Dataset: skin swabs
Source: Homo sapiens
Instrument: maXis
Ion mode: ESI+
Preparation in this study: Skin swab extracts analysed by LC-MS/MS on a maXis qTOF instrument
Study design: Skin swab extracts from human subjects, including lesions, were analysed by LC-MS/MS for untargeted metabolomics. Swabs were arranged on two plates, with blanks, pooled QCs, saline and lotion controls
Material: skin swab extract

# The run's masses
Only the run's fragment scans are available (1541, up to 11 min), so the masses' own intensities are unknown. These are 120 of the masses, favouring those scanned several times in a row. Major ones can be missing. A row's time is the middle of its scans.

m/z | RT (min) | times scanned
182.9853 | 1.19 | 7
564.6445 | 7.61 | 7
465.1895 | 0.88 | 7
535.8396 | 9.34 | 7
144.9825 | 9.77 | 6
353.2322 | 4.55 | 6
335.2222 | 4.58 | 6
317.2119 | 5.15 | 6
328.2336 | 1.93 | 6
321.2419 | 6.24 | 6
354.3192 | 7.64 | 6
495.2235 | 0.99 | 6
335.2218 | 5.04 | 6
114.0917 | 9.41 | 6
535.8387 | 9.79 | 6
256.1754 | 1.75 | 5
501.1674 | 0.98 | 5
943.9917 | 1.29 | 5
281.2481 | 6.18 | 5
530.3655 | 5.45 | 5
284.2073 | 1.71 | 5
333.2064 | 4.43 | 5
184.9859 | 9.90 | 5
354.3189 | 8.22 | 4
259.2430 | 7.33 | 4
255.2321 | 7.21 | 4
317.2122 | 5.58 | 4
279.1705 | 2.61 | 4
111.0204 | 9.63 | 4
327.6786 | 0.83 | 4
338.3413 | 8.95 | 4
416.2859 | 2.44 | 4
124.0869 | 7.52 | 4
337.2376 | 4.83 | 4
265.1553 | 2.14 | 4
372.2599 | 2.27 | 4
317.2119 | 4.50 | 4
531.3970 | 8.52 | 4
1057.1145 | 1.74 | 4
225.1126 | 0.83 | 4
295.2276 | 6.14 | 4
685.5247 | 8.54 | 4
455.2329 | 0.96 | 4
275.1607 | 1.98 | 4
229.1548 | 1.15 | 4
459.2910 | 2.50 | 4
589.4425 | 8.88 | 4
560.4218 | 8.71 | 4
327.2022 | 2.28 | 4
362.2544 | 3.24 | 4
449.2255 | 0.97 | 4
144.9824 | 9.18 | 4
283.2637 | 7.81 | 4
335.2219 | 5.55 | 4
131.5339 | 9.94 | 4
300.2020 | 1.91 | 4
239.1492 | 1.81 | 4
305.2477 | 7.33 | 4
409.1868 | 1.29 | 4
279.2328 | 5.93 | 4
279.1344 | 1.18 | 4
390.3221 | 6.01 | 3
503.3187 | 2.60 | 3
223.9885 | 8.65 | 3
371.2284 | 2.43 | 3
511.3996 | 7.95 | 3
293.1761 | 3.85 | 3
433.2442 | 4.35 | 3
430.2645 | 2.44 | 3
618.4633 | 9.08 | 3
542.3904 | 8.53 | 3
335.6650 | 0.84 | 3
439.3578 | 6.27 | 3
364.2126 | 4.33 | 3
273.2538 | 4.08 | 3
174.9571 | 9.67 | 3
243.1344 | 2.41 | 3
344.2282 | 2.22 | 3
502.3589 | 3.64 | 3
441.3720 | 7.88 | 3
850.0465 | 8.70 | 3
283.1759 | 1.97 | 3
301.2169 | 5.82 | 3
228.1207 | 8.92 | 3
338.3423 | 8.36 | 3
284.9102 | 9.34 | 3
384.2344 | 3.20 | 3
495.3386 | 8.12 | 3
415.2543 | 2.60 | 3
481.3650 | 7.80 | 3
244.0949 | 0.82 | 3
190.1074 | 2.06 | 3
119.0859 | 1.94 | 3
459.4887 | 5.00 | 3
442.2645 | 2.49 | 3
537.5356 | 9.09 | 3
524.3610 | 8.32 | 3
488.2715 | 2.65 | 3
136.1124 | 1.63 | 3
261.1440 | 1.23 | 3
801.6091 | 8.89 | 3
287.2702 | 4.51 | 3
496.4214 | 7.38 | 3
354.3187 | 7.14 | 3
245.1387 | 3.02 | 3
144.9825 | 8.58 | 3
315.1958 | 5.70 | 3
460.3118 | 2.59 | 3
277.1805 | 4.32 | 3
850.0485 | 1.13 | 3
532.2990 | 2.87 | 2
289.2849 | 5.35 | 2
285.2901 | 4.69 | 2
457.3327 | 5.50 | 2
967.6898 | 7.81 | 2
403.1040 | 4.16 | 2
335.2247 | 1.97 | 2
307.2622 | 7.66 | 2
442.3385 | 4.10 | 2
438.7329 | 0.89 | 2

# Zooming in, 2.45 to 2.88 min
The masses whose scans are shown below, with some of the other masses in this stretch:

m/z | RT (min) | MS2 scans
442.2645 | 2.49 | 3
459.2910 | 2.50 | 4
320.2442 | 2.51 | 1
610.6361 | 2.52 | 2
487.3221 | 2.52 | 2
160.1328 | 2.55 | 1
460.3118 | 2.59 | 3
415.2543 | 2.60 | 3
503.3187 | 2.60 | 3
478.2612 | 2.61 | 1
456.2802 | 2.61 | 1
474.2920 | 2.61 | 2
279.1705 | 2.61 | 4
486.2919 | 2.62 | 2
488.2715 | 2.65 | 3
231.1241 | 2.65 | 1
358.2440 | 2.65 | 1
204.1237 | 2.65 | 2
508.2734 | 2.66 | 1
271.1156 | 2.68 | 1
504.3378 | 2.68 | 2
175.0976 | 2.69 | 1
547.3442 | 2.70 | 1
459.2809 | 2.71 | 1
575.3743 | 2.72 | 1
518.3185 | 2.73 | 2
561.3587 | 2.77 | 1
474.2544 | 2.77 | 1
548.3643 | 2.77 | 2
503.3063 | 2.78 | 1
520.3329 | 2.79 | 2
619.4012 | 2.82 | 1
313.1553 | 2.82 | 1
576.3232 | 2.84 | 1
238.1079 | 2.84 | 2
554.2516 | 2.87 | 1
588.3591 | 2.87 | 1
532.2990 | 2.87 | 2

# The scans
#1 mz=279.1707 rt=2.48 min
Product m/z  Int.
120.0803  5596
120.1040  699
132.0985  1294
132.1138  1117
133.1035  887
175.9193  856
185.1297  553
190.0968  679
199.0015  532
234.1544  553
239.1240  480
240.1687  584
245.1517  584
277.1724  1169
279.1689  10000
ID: C15H23N2O3+; most likely C15H22N2O3 as [M+H]+. No structure assigned. This scan alone may not settle the call. Estimated probability 0.91.
Peaks:
120.0803 C8H10N+
185.1297 C9H17N2O2+
279.1689 precursor
Candidates for C15H22N2O3 [M+H]+, with the chance of each:
H-Leu-Phe-OH, CC(C)CC(N)C(=O)NC(Cc1ccccc1)C(=O)O, p=0.12
H-Ile-Phe, CCC(C)C(N)C(=O)NC(Cc1ccccc1)C(=O)O, p=0.04
something else, p=0.84

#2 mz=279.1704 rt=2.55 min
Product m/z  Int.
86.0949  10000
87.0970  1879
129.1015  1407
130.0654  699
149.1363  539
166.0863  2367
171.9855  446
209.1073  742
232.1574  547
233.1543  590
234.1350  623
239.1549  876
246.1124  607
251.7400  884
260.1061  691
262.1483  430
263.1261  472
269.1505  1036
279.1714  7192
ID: C15H23N2O3+; most likely C15H22N2O3 as [M+H]+. No structure assigned. Estimated probability 0.81.
Peaks:
86.0949 C5H12N+
129.1015 C6H13N2O+
130.0654 C9H8N+
166.0863 C9H12NO2+
209.1073 C14H13N2+
279.1714 precursor
Candidates for C15H22N2O3 [M+H]+, with the chance of each:
H-Leu-Phe-OH, CC(C)CC(N)C(=O)NC(Cc1ccccc1)C(=O)O, p=0.12
H-Ile-Phe, CCC(C)C(N)C(=O)NC(Cc1ccccc1)C(=O)O, p=0.06
tolycaine, CCN(CC)CC(=O)Nc1c(C)cccc1C(=O)OC, p=0.04
something else, p=0.78

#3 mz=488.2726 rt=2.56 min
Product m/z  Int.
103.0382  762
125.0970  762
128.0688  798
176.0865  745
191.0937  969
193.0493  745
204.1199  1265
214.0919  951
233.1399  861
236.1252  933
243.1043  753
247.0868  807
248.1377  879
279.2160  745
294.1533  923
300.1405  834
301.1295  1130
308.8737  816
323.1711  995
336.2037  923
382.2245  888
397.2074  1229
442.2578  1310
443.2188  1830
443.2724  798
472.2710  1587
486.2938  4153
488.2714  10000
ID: Neutral losses: C2H7N to 443.2188, C3H9NO2 to 397.2074. Low-mass fragments fit 103.0382 C4H7O3+.

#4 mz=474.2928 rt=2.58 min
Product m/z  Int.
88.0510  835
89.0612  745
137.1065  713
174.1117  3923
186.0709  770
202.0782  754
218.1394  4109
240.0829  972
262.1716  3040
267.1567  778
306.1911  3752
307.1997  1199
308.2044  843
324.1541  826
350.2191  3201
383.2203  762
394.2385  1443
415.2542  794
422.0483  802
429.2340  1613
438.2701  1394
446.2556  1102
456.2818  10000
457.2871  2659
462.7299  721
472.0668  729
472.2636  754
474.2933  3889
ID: Neutral losses: H2O to 456.2818, 2 H2O to 438.2701, C2H7N to 429.2340. Low-mass fragments fit 89.0612 C4H9O2+.

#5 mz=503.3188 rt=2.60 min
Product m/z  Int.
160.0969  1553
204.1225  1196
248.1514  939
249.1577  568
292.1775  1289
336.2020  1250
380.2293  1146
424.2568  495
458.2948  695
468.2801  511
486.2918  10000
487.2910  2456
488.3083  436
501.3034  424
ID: Neutral losses: NH3 to 486.2918.

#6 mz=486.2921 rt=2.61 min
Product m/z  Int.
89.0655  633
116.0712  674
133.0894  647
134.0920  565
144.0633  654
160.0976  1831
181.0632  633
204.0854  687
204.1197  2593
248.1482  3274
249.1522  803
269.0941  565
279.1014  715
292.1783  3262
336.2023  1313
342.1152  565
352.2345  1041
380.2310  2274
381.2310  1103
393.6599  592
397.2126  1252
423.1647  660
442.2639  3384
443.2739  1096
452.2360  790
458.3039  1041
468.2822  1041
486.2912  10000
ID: Neutral losses: H2O to 468.2822. Low-mass fragments fit 116.0712 C5H10NO2+.

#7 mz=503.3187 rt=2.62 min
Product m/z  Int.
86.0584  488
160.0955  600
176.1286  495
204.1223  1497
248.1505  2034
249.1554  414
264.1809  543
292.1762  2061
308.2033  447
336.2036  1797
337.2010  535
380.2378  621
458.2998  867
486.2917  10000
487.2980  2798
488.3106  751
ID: Neutral losses: NH3 to 486.2917.

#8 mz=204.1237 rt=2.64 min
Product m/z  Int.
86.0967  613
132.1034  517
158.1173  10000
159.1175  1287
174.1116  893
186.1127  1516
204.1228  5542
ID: Ion formula C9H18NO4+; adduct and structure open. Estimated probability 0.92.
Peaks:
86.0967 C5H12N+
132.1034 C6H14NO2+
158.1173 C8H16NO2+
174.1116 C8H16NO3+
186.1127 C9H16NO3+
204.1228 precursor

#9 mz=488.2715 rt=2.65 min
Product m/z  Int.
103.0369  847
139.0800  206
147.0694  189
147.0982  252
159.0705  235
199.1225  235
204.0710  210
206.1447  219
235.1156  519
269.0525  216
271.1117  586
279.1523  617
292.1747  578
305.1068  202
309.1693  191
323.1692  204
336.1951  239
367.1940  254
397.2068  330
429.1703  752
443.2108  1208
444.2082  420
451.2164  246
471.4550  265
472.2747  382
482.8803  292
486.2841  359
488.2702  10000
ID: Neutral losses: C2H7N to 443.2108, C3H9NO2 to 397.2068.

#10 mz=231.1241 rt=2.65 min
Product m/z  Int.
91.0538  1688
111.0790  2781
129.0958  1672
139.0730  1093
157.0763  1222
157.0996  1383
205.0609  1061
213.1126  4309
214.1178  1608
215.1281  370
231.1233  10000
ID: Candidate ion formulas, none certain: C11H19O5+, score 0.53; C12H15N4O+, score 0.45. Top candidate: [M+H]+ of C11H18O5. Assuming C11H19O5+: fragments: 213.1126 C11H17O4+, 111.0790 C7H11O+, 91.0538 C7H7+. Neutral losses: H2O to 213.1126.

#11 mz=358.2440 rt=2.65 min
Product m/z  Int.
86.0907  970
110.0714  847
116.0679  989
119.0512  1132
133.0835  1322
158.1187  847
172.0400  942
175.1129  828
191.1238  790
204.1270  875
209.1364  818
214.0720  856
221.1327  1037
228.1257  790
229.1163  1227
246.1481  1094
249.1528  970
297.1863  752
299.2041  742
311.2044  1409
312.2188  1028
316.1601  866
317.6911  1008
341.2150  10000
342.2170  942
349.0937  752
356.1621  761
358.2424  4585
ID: No confident match or formula.

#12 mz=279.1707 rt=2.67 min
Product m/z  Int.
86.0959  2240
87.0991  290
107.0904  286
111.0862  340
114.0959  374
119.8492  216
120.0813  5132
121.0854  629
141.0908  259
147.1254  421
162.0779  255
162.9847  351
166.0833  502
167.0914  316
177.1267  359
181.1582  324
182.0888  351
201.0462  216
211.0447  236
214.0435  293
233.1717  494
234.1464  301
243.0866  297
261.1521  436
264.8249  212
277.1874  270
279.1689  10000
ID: C15H23N2O3+; most likely C15H22N2O3 as [M+H]+. No structure assigned. Estimated probability 0.98. Class: Carboxylic acids and derivatives.
Peaks:
86.0959 C5H12N+
120.0813 C8H10N+
141.0908 C8H13O2+
177.1267 C12H17O+
181.1582 C12H21O+
234.1464 C14H20NO2+
279.1689 precursor
Candidates for C15H22N2O3 [M+H]+, with the chance of each:
H-Leu-Phe-OH, CC(C)CC(N)C(=O)NC(Cc1ccccc1)C(=O)O, p=0.20
H-Ile-Phe, CCC(C)C(N)C(=O)NC(Cc1ccccc1)C(=O)O, p=0.09
something else, p=0.71

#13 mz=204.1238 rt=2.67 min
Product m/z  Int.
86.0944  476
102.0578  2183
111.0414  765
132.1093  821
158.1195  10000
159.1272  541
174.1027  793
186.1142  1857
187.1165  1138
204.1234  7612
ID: Ion formula C9H18NO4+; adduct and structure open. This scan alone may not settle the call. Estimated probability 0.98.
Peaks:
158.1195 C8H16NO2+
186.1142 C9H16NO3+
204.1234 precursor

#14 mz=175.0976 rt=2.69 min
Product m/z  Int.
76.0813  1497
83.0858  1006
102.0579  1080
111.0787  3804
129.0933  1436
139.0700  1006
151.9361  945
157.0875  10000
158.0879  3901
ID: C8H15O4+; most likely C8H14O4 as [M+H]+. No structure assigned. Estimated probability 0.80.
Peaks:
83.0858 C6H11+
111.0787 C7H11O+
157.0875 C8H13O3+
Candidates for C8H14O4 [M+H]+, with the chance of each:
Suberic acid, O=C(O)CCCCCCC(=O)O, p=0.10
7-Methoxy-7-oxoheptanoic acid, COC(=O)CCCCCC(=O)O, p=0.05
something else, p=0.85

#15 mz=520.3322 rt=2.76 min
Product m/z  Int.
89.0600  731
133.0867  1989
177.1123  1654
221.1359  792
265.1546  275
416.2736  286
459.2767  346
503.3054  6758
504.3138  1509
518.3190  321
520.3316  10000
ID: Likely undecaethylene glycol, OCCOCCOCCOCCOCCOCCOCCOCCOCCOCCOCCO (C22H46O12, [M+NH4]+). Estimated probability 0.82.
Peaks:
89.0600 C4H9O2+ (piece *CCOCCO)
133.0867 C6H13O3+ (piece *CCOCCOCCO)
177.1123 C8H17O4+ (piece *CCOCCOCCOCCO)
459.2767 C20H43O11+ (piece *OCCOCCOCCOCCOCCOCCOCCOCCOCCOCCO)
503.3054 C22H47O12+
520.3316 precursor
Candidates for C22H46O12 [M+NH4]+, with the chance of each:
undecaethylene glycol, OCCOCCOCCOCCOCCOCCOCCOCCOCCOCCOCCO, p=0.82
something else, p=0.18

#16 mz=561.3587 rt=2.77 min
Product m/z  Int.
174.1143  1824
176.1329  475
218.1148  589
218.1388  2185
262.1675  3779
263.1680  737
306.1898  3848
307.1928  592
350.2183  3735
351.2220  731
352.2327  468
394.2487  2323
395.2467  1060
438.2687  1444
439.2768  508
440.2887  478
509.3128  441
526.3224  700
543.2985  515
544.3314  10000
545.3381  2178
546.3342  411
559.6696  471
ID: Best ion formula, uncertain: C24H53N2O12+. This scan alone may not settle the call. Estimated probability 0.72.
Peaks:
174.1143 C8H16NO3+
218.1388 C10H20NO4+
306.1898 C14H28NO6+
352.2327 C16H34NO7+
509.3128 C23H45N2O10+
526.3224 C24H48NO11+
544.3314 C24H50NO12+

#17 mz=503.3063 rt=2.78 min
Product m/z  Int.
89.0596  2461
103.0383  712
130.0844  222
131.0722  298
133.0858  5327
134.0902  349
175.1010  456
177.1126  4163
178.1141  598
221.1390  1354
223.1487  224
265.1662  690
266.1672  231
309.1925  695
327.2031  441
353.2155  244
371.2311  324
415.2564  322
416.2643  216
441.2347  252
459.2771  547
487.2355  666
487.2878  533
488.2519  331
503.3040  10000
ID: Comes out with scan 15, and together they fit one molecule, C22H46O12, as [M+NH4]+ there and [M+H]+ here. Tentative: undecaethylene glycol (C22H46O12, [M+H]+), OCCOCCOCCOCCOCCOCCOCCOCCOCCOCCOCCO, or a close isomer.
Peaks:
89.0596 C4H9O2+
131.0722 C6H11O3+
133.0858 C6H13O3+
177.1126 C8H17O4+
221.1390 C10H21O5+
265.1662 C12H25O6+
327.2031 C14H31O8+
503.3040 precursor

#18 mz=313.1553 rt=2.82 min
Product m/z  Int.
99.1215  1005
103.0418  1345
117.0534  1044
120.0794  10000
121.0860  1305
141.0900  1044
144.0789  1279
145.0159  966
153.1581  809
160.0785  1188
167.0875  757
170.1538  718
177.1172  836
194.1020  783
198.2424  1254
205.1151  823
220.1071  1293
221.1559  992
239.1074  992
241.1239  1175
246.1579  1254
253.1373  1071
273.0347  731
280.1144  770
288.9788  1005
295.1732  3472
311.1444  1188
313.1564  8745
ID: Best ion formula, uncertain: C18H21N2O3+. Estimated probability 0.60.
Peaks:
117.0534 C5H9O3+
120.0794 C8H10N+
121.0860 C5H13O3+
141.0900 C8H13O2+
167.0875 C13H11+
239.1074 C16H15O2+
241.1239 C16H17O2+
313.1564 precursor
Candidates for C18H20N2O3 [M+H]+, with the chance of each:
Phe-Phe, NC(Cc1ccccc1)C(=O)NC(Cc1ccccc1)C(=O)O, p=0.34
Cc1ccc(NC(=O)NC(Cc2ccccc2)C(=O)O)cc1C, p=0.03
something else, p=0.63

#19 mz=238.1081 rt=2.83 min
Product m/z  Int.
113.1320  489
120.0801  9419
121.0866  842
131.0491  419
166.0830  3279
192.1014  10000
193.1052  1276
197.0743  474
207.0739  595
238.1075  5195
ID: [M+H]+ of C12H15NO4; best candidate, uncertain: N-lactoyl-phenylalanine, CC(O)C(=O)NC(Cc1ccccc1)C(=O)O. Estimated probability 0.60. Class: Carboxylic acids and derivatives.
Peaks:
120.0801 C8H10N+
131.0491 C9H7O+
192.1014 C11H14NO2+
238.1075 precursor
Candidates for C12H15NO4 [M+H]+, with the chance of each:
N-lactoyl-phenylalanine, CC(O)C(=O)NC(Cc1ccccc1)C(=O)O, p=0.60
3-hydroxypropionyl phenylalanine, O=C(CCO)NC(Cc1ccccc1)C(=O)O, p=0.07
something else, p=0.33

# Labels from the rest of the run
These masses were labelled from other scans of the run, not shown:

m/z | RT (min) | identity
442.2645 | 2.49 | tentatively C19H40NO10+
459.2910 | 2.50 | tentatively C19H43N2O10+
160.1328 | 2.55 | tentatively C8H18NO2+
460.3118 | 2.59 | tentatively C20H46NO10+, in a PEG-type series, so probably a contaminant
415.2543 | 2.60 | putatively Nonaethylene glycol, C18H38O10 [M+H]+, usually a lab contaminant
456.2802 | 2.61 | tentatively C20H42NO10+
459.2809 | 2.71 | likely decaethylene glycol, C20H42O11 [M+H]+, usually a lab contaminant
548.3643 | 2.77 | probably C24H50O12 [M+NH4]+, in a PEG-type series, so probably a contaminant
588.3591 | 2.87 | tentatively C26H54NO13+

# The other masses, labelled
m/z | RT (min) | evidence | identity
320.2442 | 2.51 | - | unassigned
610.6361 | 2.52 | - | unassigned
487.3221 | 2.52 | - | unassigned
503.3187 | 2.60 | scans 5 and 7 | unassigned
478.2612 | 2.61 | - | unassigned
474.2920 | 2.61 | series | probably a PEG-type polymer or detergent, one of a series with steps of C2H4O
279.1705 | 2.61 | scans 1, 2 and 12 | probably C15H22N2O3 [M+H]+
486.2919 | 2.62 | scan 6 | unassigned
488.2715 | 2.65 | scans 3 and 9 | unassigned
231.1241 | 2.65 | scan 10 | unassigned
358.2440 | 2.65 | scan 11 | unassigned
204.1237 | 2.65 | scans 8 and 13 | C9H18NO4+
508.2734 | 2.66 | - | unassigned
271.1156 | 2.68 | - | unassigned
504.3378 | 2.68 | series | probably a PEG-type polymer or detergent, one of a series with steps of C2H4O
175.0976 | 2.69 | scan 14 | probably C8H14O4 [M+H]+
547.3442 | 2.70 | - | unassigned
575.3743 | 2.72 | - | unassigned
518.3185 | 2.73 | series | probably a PEG-type polymer or detergent, one of a series with steps of C2H4O
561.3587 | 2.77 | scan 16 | tentatively C24H53N2O12+
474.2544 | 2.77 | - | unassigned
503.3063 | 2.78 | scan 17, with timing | probably [M+H]+ of the molecule that gives 520.3329 (likely undecaethylene glycol), usually a lab contaminant
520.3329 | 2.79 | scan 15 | likely undecaethylene glycol, C22H46O12 [M+NH4]+, usually a lab contaminant
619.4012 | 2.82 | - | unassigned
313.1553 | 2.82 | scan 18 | tentatively C18H21N2O3+
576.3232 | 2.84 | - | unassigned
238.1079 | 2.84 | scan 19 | tentatively N-lactoyl-phenylalanine, C12H15NO4 [M+H]+
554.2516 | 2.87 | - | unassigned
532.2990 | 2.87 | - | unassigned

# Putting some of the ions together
- At 2.79 min, 2 masses probably come from one molecule, likely undecaethylene glycol (C22H46O12), usually a lab contaminant: 520.3329 [M+NH4]+ and 503.3063 [M+H]+.